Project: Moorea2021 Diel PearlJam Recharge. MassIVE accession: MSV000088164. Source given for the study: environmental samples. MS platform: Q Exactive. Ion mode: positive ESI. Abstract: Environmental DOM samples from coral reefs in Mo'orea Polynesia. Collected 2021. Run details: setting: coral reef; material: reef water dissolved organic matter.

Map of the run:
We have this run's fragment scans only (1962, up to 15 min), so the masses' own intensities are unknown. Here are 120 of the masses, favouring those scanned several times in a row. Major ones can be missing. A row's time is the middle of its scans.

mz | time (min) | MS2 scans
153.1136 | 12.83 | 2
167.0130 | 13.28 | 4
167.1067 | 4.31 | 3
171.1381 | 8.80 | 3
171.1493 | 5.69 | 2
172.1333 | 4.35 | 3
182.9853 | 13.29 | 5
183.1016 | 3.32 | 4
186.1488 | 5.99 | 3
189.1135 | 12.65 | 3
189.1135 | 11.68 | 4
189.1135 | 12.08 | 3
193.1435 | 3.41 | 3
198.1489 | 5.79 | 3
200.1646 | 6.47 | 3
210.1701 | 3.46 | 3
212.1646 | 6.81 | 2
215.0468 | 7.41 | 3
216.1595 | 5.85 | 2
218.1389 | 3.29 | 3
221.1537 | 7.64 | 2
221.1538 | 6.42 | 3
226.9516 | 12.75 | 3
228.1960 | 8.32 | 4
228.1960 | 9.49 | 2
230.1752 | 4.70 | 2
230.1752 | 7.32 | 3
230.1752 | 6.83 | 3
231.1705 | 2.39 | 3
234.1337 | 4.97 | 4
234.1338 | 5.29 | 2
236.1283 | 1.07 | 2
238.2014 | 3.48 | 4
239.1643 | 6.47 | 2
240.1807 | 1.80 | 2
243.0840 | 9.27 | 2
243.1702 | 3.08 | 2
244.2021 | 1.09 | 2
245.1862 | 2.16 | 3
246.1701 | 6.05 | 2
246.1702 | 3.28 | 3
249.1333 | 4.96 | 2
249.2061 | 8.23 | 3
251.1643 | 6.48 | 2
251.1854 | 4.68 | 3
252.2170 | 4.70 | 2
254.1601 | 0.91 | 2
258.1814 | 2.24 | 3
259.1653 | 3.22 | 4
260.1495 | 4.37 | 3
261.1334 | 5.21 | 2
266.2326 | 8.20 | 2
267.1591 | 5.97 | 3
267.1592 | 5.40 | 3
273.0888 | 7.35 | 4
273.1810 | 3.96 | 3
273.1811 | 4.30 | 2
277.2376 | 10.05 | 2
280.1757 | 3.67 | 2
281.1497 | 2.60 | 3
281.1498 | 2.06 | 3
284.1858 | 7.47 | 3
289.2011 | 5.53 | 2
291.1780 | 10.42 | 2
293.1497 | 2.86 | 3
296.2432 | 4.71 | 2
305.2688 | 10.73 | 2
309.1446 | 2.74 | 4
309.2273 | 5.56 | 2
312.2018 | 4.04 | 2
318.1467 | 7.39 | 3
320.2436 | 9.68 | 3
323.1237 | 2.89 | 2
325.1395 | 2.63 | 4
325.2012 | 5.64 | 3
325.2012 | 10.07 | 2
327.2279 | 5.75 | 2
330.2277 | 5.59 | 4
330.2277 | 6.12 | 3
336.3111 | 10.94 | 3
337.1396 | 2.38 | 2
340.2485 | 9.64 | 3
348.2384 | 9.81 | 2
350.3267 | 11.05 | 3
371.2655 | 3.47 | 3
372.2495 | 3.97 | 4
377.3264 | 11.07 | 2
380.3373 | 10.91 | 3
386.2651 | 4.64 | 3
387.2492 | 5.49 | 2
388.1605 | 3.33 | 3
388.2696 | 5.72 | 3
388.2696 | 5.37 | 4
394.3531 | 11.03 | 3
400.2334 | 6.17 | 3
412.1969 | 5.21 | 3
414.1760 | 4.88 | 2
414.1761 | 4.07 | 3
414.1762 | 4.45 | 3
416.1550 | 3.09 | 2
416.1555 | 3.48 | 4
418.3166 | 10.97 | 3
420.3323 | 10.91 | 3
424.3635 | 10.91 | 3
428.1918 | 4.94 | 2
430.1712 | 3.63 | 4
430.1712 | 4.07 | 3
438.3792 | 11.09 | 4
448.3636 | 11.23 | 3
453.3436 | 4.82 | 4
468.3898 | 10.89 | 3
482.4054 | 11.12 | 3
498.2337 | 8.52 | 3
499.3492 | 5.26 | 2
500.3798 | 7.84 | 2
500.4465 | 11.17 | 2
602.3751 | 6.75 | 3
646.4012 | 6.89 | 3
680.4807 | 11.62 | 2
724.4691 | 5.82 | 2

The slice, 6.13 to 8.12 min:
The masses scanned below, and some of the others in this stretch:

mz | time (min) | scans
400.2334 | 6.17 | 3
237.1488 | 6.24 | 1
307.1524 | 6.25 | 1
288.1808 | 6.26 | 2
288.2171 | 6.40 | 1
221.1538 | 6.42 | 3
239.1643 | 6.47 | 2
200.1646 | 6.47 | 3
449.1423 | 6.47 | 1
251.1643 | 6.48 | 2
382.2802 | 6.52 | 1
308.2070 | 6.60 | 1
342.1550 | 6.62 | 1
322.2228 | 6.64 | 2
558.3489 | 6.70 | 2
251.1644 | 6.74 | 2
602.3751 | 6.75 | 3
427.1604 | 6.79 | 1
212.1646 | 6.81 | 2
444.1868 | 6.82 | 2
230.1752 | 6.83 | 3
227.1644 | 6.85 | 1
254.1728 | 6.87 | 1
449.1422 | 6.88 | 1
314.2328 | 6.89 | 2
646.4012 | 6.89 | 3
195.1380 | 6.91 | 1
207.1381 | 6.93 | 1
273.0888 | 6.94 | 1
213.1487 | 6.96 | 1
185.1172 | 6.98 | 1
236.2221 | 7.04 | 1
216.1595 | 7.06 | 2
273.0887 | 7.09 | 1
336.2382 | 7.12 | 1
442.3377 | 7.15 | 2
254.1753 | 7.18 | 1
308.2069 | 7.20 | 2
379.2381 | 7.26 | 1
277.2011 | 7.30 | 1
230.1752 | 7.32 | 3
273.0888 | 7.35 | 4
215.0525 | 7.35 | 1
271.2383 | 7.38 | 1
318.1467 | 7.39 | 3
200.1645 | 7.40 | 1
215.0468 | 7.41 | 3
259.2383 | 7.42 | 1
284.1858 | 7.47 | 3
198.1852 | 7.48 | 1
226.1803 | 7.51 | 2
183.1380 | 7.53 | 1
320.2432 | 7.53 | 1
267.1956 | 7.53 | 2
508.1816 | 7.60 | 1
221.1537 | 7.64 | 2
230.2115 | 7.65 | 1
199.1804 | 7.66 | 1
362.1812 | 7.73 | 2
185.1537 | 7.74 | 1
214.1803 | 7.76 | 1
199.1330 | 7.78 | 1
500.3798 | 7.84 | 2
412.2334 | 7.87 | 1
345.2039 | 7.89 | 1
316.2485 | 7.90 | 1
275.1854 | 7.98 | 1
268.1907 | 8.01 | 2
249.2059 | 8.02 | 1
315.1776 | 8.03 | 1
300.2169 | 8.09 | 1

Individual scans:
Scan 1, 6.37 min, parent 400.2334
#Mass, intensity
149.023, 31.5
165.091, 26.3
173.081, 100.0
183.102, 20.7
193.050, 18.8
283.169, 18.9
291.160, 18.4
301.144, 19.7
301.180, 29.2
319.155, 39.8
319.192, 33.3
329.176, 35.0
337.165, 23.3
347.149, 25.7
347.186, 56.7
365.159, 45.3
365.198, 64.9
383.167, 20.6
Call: Ion C20H34NO7+, likely [M+NH4]+ of C20H30O7; structure open. Estimated probability 0.85.
Annotated peaks: 347.186 C20H27O5+ (2 H2O + NH3 lost); 337.165 C18H25O6+; 329.176 C20H25O4+; 319.192 C19H27O4+; 319.155 C18H23O5+; 301.180 C19H25O3+; 301.144 C18H21O4+; 291.160 C17H23O4+; 283.169 C19H23O2+; 193.050 C10H9O4+; 183.102 C10H15O3+; 173.081 C8H13O4+; 165.091 C10H13O2+; 149.023 C8H5O3+

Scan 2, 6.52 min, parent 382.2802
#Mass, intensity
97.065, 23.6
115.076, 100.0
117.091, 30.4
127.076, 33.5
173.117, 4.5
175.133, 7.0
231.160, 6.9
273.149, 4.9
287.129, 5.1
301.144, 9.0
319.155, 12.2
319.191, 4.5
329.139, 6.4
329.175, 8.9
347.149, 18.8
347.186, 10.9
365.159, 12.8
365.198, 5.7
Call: Ion C18H40NO7+, likely [M+NH4]+ of C18H36O7; structure open. A better scan would help confirm this. Estimated probability 0.91.
Annotated peaks: 175.133 C9H19O3+; 173.117 C9H17O3+; 127.076 C7H11O2+; 117.091 C6H13O2+; 115.076 C6H11O2+; 97.065 C6H9O+

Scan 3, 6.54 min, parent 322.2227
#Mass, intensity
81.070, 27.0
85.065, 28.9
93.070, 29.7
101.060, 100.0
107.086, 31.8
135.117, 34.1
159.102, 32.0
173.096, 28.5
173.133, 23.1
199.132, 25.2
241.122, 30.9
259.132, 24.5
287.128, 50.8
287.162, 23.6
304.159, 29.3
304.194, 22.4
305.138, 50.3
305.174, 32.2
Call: Best ion formula, uncertain: C15H32NO6+. Estimated probability 0.50.
Annotated peaks: 173.133 C13H17+; 173.096 C12H13O+; 159.102 C8H15O3+; 135.117 C10H15+; 107.086 C8H11+; 101.060 C5H9O2+; 93.070 C7H9+; 85.065 C5H9O+; 81.070 C6H9+

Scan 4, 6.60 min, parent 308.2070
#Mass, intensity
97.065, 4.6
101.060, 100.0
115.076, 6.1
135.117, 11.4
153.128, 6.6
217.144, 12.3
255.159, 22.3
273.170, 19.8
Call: A weak lead: MG 11:1;O2, C14H26O6, [M+NH4]+. Estimated probability 0.69.
Annotated peaks: 273.170 C14H25O5+ (H2O + NH3 lost); 255.159 C14H23O4+ (2 H2O + NH3 lost); 217.144 C11H21O4+ (C3H9NO2 lost); 153.128 C10H17O+; 135.117 C10H15+; 115.076 C6H11O2+; 101.060 C5H9O2+; 97.065 C6H9O+

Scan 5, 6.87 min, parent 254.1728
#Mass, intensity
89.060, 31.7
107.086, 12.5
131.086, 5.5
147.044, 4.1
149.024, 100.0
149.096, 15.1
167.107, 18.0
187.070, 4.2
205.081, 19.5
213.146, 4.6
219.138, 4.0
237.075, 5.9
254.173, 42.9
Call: Small ions: 89.060 C4H9O2+. Often a marker: 89.060 (polyethylene glycol unit); isomers are possible.

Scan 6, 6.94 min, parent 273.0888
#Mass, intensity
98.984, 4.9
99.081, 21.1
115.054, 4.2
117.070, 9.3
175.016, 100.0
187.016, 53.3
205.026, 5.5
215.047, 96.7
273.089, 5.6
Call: Best ion formula, uncertain: C12H18O5P+. Estimated probability 0.78.
Annotated peaks: 273.089 C12H18O5P+ precursor; 215.047 C9H12O4P+ (C3H6O lost); 205.026 C7H10O5P+ (C5H8 lost); 187.016 C7H8O4P+ (C5H10O lost); 175.016 C6H8O4P+ (C6H10O lost); 117.070 C9H9+; 115.054 C9H7+; 99.081 C6H11O+; 98.984 H4O4P+

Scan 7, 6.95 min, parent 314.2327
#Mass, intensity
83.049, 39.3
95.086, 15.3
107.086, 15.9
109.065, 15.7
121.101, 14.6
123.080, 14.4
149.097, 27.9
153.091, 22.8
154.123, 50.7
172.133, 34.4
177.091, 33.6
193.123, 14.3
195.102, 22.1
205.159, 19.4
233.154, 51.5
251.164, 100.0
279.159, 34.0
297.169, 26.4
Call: Best ion formula, uncertain: C17H32NO4+. Estimated probability 0.84.
Annotated peaks: 251.164 C15H23O3+; 233.154 C15H21O2+; 205.159 C14H21O+; 172.133 C9H18NO2+; 154.123 C9H16NO+; 153.091 C9H13O2+; 149.097 C10H13O+; 123.080 C8H11O+; 121.101 C9H13+; 109.065 C7H9O+; 107.086 C8H11+; 95.086 C7H11+; 83.049 C5H7O+

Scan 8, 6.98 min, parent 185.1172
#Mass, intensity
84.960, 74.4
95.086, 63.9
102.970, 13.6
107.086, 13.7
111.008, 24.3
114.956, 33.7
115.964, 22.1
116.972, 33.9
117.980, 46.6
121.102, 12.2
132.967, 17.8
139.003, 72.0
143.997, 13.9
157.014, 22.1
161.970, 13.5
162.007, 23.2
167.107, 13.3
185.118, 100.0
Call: Best ion formula, uncertain: C10H17O3+. The call may need more than this one scan. Some main peaks are unassigned, so the spectrum may be mixed.

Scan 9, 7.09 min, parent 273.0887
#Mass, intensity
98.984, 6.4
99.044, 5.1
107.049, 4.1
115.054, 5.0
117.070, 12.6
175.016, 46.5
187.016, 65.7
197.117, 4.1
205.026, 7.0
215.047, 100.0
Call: Best ion formula, uncertain: C12H18O5P+. Estimated probability 0.78.
Annotated peaks: 215.047 C9H12O4P+ (C3H6O lost); 205.026 C7H10O5P+ (C5H8 lost); 187.016 C7H8O4P+ (C5H10O lost); 175.016 C6H8O4P+ (C6H10O lost); 117.070 C9H9+; 115.054 C9H7+; 107.049 C7H7O+; 99.044 C5H7O2+; 98.984 H4O4P+

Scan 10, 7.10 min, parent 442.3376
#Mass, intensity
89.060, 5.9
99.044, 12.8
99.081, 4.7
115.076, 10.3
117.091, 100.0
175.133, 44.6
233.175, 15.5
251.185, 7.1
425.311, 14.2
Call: [M+NH4]+ of C21H44O8, probably PPG (7), CC(O)COC(C)COC(C)COC(C)COC(C)COC(C)COC(C)CO. Estimated probability 0.76. Likely class: Organooxygen compounds.
Ranked candidates for C21H44O8 [M+NH4]+: 0.76 PPG (7), CC(O)COC(C)COC(C)COC(C)COC(C)COC(C)COC(C)CO; 0.04 CC(O)COCC(C)OCC(C)OCC(C)OCC(C)OCC(C)OCC(C)O; 0.20 not listed
Annotated peaks: 425.311 C21H45O8+ (NH3 lost); 251.185 C12H27O5+; 233.175 C12H25O4+; 175.133 C9H19O3+; 117.091 C6H13O2+; 115.076 C6H11O2+; 99.081 C6H11O+; 99.044 C5H7O2+; 89.060 C4H9O2+

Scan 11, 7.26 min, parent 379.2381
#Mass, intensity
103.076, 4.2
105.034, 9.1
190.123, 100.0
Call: Best ion formula, uncertain: C24H31N2O2+. Estimated probability 0.66.
Annotated peaks: 190.123 C12H16NO+; 105.034 C7H5O+; 103.076 C5H11O2+

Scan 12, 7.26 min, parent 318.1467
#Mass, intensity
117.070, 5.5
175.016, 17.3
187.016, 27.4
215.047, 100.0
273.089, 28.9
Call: Ranked ion formulas (unconfirmed): C14H25NO5P+ 0.64; C19H21NNaO2+ 0.11. Top candidate: [M+H]+ of C14H24NO5P. If C14H25NO5P+: peaks explained: 273.089 C12H18O5P+, 215.047 C9H12O4P+, 187.016 C7H8O4P+, 175.016 C6H8O4P+, 117.070 C9H9+. Mass differences fit C2H7N to 273.089.

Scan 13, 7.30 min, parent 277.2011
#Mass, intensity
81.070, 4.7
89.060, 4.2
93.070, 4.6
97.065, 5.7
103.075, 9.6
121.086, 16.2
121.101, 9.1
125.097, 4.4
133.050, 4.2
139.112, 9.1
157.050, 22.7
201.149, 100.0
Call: Ion C14H29O5+, likely [M+H]+ of C14H28O5; structure open. Estimated probability 0.99.
Ranked candidates for C14H28O5 [M+H]+: 0.13 COCCOCCOC(=O)CCCCCCCCO (in silico); 0.87 not listed
Annotated peaks: 201.149 C11H21O3+ (C3H8O2 lost); 139.112 C9H15O+; 133.050 C5H9O4+; 125.097 C8H13O+; 121.101 C9H13+; 121.086 C5H13O3+; 103.075 C5H11O2+; 97.065 C6H9O+; 93.070 C7H9+; 89.060 C4H9O2+; 81.070 C6H9+

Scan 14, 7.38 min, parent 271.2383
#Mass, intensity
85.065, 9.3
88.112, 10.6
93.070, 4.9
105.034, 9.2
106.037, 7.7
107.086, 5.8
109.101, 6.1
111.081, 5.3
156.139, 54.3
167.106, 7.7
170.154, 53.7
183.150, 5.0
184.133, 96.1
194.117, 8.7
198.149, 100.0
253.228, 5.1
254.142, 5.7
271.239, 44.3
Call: Ion C15H31N2O2+, likely [M+H]+ of C15H30N2O2; structure open. Estimated probability 0.97.
Annotated peaks: 271.239 C15H31N2O2+ precursor; 253.228 C15H29N2O+ (H2O lost); 198.149 C11H20NO2+ (C4H11N lost); 184.133 C10H18NO2+ (C5H13N lost); 183.150 C10H19N2O+ (C5H12O lost); 170.154 C10H20NO+; 156.139 C9H18NO+; 111.081 C7H11O+; 109.101 C8H13+; 107.086 C8H11+; 105.034 C7H5O+; 93.070 C7H9+; 88.112 C5H14N+; 85.065 C5H9O+

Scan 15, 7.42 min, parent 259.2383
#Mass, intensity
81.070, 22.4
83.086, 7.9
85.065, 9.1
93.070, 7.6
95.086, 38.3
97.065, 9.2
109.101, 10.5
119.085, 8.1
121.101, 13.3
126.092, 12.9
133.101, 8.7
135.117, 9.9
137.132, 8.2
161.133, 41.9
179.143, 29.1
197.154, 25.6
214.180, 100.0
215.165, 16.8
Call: Ranked ion formulas (unconfirmed): C14H31N2O2+ 0.19. Mass differences fit C2H7N to 214.180. Small ions: 137.132 C10H17+, 109.101 C8H13+, 95.086 C7H11+, 85.065 C5H9O+, 83.086 C6H11+, 81.070 C6H9+.

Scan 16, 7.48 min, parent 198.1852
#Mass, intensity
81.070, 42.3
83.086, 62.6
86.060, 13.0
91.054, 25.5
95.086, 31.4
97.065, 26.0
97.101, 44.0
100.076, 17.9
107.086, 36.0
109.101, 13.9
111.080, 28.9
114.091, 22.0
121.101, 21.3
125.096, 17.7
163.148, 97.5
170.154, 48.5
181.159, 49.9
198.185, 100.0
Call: Composition C12H24NO+; not identified further. Estimated probability 1.00.
Annotated peaks: 198.185 C12H24NO+ precursor; 181.159 C12H21O+ (NH3 lost); 170.154 C10H20NO+ (C2H4 lost); 163.148 C12H19+ (H2O + NH3 lost); 125.096 C8H13O+ (C4H11N lost); 121.101 C9H13+; 114.091 C6H12NO+ (C6H12 lost); 111.080 C7H11O+ (C5H13N lost); 109.101 C8H13+ (C4H11NO lost); 107.086 C8H11+; 100.076 C5H10NO+ (C7H14 lost); 97.101 C7H13+; 97.065 C6H9O+; 95.086 C7H11+; 91.054 C7H7+; 86.060 C4H8NO+; 83.086 C6H11+; 81.070 C6H9+

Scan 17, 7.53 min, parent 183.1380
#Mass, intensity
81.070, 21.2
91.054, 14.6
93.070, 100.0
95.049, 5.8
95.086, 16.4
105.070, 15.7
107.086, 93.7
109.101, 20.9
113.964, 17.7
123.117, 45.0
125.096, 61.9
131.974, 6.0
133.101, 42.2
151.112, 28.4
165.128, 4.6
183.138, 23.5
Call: Composition C11H19O2+; not identified further. Estimated probability 1.00.
Annotated peaks: 183.138 C11H19O2+ precursor; 165.128 C11H17O+ (H2O lost); 151.112 C10H15O+ (CH4O lost); 133.101 C10H13+; 125.096 C8H13O+ (C3H6O lost); 123.117 C9H15+ (C2H4O2 lost); 109.101 C8H13+ (C3H6O2 lost); 107.086 C8H11+ (C3H8O2 lost); 105.070 C8H9+; 95.086 C7H11+ (C4H8O2 lost); 95.049 C6H7O+ (C5H12O lost); 93.070 C7H9+ (C4H10O2 lost); 91.054 C7H7+; 81.070 C6H9+

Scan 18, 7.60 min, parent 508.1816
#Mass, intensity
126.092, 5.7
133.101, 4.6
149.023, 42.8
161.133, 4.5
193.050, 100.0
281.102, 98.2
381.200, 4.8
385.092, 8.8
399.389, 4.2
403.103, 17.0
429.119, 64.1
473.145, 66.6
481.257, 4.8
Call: Composition C24H30NO11+; not identified further. Estimated probability 0.97.
Annotated peaks: 473.145 C24H25O10+ (H2O + NH3 lost); 429.119 C22H21O9+; 403.103 C20H19O9+; 281.102 C14H17O6+; 193.050 C10H9O4+; 161.133 C12H17+; 149.023 C8H5O3+; 133.101 C10H13+

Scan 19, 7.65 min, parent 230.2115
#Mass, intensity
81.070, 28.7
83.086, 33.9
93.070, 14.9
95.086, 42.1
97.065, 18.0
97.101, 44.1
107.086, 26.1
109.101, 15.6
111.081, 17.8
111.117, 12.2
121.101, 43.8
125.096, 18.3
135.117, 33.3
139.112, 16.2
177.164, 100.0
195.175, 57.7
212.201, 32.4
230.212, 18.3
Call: Composition C13H28NO2+; not identified further. Estimated probability 0.99. Likely class: Fatty Acyls.
Annotated peaks: 230.212 C13H28NO2+ precursor; 212.201 C13H26NO+ (H2O lost); 195.175 C13H23O+ (H2O + NH3 lost); 177.164 C13H21+ (2 H2O + NH3 lost); 135.117 C10H15+; 125.096 C8H13O+; 121.101 C9H13+; 111.117 C8H15+; 111.081 C7H11O+; 109.101 C8H13+; 107.086 C8H11+; 97.101 C7H13+; 97.065 C6H9O+; 95.086 C7H11+; 93.070 C7H9+; 83.086 C6H11+; 81.070 C6H9+

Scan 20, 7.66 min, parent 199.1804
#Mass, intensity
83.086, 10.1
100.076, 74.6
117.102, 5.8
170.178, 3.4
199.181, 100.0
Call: Ion C11H23N2O+, likely [M+H]+ of C11H22N2O; structure open. Estimated probability 0.96.
Annotated peaks: 199.181 C11H23N2O+ precursor; 117.102 C5H13N2O+ (C6H10 lost); 100.076 C5H10NO+ (C6H13N lost); 83.086 C6H11+

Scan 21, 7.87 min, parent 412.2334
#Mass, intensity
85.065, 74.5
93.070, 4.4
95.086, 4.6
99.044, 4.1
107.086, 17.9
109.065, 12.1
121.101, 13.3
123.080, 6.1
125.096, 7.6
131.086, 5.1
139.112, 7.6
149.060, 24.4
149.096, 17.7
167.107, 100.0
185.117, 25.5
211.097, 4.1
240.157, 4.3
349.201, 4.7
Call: Ion C21H34NO7+, likely [M+NH4]+ of C21H30O7; structure open. Estimated probability 0.87.
Annotated peaks: 349.201 C20H29O5+ (CH5NO2 lost); 211.097 C11H15O4+; 185.117 C10H17O3+; 167.107 C10H15O2+; 149.096 C10H13O+; 149.060 C9H9O2+; 139.112 C9H15O+; 131.086 C10H11+; 125.096 C8H13O+; 123.080 C8H11O+; 121.101 C9H13+; 109.065 C7H9O+; 107.086 C8H11+; 99.044 C5H7O2+; 95.086 C7H11+; 93.070 C7H9+; 85.065 C5H9O+

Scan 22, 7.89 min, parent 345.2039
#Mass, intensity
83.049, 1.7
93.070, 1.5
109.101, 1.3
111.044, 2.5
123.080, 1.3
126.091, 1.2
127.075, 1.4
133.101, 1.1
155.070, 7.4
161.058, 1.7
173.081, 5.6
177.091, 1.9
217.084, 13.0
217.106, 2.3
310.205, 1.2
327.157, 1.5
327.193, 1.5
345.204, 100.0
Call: Best ion formula, uncertain: C19H30NaO4+. Estimated probability 0.66.
Annotated peaks: 345.204 C19H30NaO4+ precursor; 327.193 C19H28NaO3+ (H2O lost); 217.084 C11H14NaO3+; 177.091 C11H13O2+; 173.081 C8H13O4+; 161.058 C8H10NaO2+; 155.070 C8H11O3+; 133.101 C10H13+; 127.075 C7H11O2+; 123.080 C8H11O+; 111.044 C6H7O2+; 109.101 C8H13+; 93.070 C7H9+; 83.049 C5H7O+

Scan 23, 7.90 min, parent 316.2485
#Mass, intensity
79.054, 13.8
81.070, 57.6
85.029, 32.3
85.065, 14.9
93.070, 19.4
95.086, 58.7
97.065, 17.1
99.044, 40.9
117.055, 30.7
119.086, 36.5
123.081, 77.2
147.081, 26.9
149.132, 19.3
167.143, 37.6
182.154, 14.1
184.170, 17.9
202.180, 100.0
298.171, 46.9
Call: Composition C17H34NO4+; not identified further. Estimated probability 0.94.
Annotated peaks: 202.180 C11H24NO2+; 184.170 C11H22NO+; 182.154 C11H20NO+; 167.143 C11H19O+; 149.132 C11H17+; 147.081 C10H11O+; 123.081 C8H11O+; 119.086 C9H11+; 117.055 C5H9O3+; 99.044 C5H7O2+; 97.065 C6H9O+; 95.086 C7H11+; 93.070 C7H9+; 85.065 C5H9O+; 85.029 C4H5O2+; 81.070 C6H9+; 79.054 C6H7+

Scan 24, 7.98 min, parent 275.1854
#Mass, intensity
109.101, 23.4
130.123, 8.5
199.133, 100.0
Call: Ion C14H27O5+, likely [M+H]+ of C14H26O5; structure open. Estimated probability 0.97. Likely class: Fatty Acyls.
Annotated peaks: 199.133 C11H19O3+ (C3H8O2 lost); 109.101 C8H13+

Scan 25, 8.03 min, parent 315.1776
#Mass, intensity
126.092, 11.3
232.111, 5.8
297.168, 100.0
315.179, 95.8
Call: Best ion formula, uncertain: C14H28NaO6+. Estimated probability 0.56.
Ranked candidates for C14H28O6 [M+Na]+: 0.10 OC1(O)CCCCCCCCCCCC(O)(O)C1(O)O (in silico); 0.05 COCC1(C)OC(C)(COC)C(C)(O)C(C)(O)C1(C)O; 0.85 not listed
Annotated peaks: 315.179 C14H28NaO6+ precursor; 297.168 C14H26NaO5+ (H2O lost)

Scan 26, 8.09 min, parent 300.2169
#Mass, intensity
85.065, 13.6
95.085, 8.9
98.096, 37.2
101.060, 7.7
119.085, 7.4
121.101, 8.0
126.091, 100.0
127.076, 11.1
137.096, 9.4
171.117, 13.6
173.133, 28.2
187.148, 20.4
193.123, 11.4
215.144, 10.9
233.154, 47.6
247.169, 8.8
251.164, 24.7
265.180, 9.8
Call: Best ion formula, uncertain: C16H30NO4+. Estimated probability 0.71.
Ranked candidates for C16H26O4 [M+NH4]+: 0.12 COC(=O)CC(C)CCC1(O)C(C)=CC(=O)CC1(C)C; 0.88 not listed
Annotated peaks: 265.180 C16H25O3+ (H2O + NH3 lost); 251.164 C15H23O3+; 247.169 C16H23O2+ (2 H2O + NH3 lost); 233.154 C15H21O2+; 215.144 C15H19O+; 187.148 C14H19+; 173.133 C13H17+; 171.117 C13H15+; 137.096 C9H13O+; 127.076 C7H11O2+; 126.091 C7H12NO+; 121.101 C9H13+; 119.085 C9H11+; 101.060 C5H9O2+; 98.096 C6H12N+; 95.085 C7H11+; 85.065 C5H9O+

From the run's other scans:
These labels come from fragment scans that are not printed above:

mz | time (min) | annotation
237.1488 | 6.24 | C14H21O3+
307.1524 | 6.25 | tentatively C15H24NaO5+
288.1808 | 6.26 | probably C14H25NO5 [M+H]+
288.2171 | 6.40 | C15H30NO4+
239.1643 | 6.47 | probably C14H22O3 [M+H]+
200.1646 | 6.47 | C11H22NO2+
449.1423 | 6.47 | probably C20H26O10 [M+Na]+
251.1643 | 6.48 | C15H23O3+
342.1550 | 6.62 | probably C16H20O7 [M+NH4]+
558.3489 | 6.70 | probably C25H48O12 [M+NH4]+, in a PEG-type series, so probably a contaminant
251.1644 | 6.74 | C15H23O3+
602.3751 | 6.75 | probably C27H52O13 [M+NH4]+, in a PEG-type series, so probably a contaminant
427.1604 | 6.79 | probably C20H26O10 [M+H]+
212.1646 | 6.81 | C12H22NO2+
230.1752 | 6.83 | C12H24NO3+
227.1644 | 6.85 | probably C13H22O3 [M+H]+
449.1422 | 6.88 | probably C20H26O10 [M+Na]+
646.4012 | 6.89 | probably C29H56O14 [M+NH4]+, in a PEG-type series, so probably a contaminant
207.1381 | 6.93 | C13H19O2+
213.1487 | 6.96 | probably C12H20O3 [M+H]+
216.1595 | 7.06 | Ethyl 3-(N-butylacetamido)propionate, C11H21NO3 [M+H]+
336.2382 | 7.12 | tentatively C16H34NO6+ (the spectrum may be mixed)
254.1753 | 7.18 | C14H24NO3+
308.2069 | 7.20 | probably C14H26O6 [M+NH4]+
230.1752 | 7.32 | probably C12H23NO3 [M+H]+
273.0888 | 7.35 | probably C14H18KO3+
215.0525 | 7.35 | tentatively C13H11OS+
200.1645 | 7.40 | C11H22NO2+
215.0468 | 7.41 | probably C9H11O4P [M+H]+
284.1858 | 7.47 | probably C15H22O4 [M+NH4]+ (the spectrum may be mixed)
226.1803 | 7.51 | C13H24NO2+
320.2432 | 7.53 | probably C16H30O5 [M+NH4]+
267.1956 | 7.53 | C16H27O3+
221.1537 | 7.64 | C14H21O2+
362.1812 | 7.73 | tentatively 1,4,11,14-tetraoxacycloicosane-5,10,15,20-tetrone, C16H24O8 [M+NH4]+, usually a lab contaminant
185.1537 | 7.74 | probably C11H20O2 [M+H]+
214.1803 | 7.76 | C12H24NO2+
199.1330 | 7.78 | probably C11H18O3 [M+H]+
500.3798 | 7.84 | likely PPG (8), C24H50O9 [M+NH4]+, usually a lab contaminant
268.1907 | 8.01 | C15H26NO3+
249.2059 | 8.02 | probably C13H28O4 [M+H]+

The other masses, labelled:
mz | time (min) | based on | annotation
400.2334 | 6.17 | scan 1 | probably C20H30O7 [M+NH4]+
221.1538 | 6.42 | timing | probably [M+H-H2O]+ of the molecule that gives 239.1643 (C14H22O3)
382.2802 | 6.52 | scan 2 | probably C18H36O7 [M+NH4]+
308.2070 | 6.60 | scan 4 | tentatively MG 11:1;O2, C14H26O6 [M+NH4]+
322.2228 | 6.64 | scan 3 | tentatively C15H32NO6+
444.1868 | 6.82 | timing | probably [M+NH4]+ of the molecule that gives 427.1604 (C20H26O10)
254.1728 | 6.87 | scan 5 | unassigned
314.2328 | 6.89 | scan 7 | tentatively C17H32NO4+
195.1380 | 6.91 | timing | probably [M+H-H2O]+ of the molecule that gives 213.1487 (C12H20O3)
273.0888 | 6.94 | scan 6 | tentatively C12H18O5P+
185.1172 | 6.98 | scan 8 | tentatively C10H17O3+ (the spectrum may be mixed)
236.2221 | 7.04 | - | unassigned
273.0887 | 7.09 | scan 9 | tentatively C12H18O5P+
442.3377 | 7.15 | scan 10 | likely PPG (7), C21H44O8 [M+NH4]+, usually a lab contaminant
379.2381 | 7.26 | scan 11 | tentatively C24H31N2O2+
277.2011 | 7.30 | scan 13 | probably C14H28O5 [M+H]+
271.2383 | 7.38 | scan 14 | probably C15H30N2O2 [M+H]+
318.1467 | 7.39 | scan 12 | unassigned
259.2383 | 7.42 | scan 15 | unassigned
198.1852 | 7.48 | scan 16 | C12H24NO+
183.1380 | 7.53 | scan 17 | C11H19O2+
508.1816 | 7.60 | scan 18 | C24H30NO11+
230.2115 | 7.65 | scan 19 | C13H28NO2+
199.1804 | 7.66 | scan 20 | probably C11H22N2O [M+H]+
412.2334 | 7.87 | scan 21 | probably C21H30O7 [M+NH4]+
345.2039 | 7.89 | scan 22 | tentatively C19H30NaO4+
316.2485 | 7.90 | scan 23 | C17H34NO4+
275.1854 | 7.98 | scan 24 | probably C14H26O5 [M+H]+
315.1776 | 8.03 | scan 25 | tentatively C14H28NaO6+
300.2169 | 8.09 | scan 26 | tentatively C16H30NO4+

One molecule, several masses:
- At 6.47 min, 2 masses probably come from one molecule, C14H22O3: 239.1643 [M+H]+ and 221.1538 [M+H-H2O]+.
- At 6.79 min, 2 masses probably come from one molecule, C20H26O10: 427.1604 [M+H]+ and 444.1868 [M+NH4]+.
- At 6.96 min, 2 masses probably come from one molecule, C12H20O3: 213.1487 [M+H]+ and 195.1380 [M+H-H2O]+.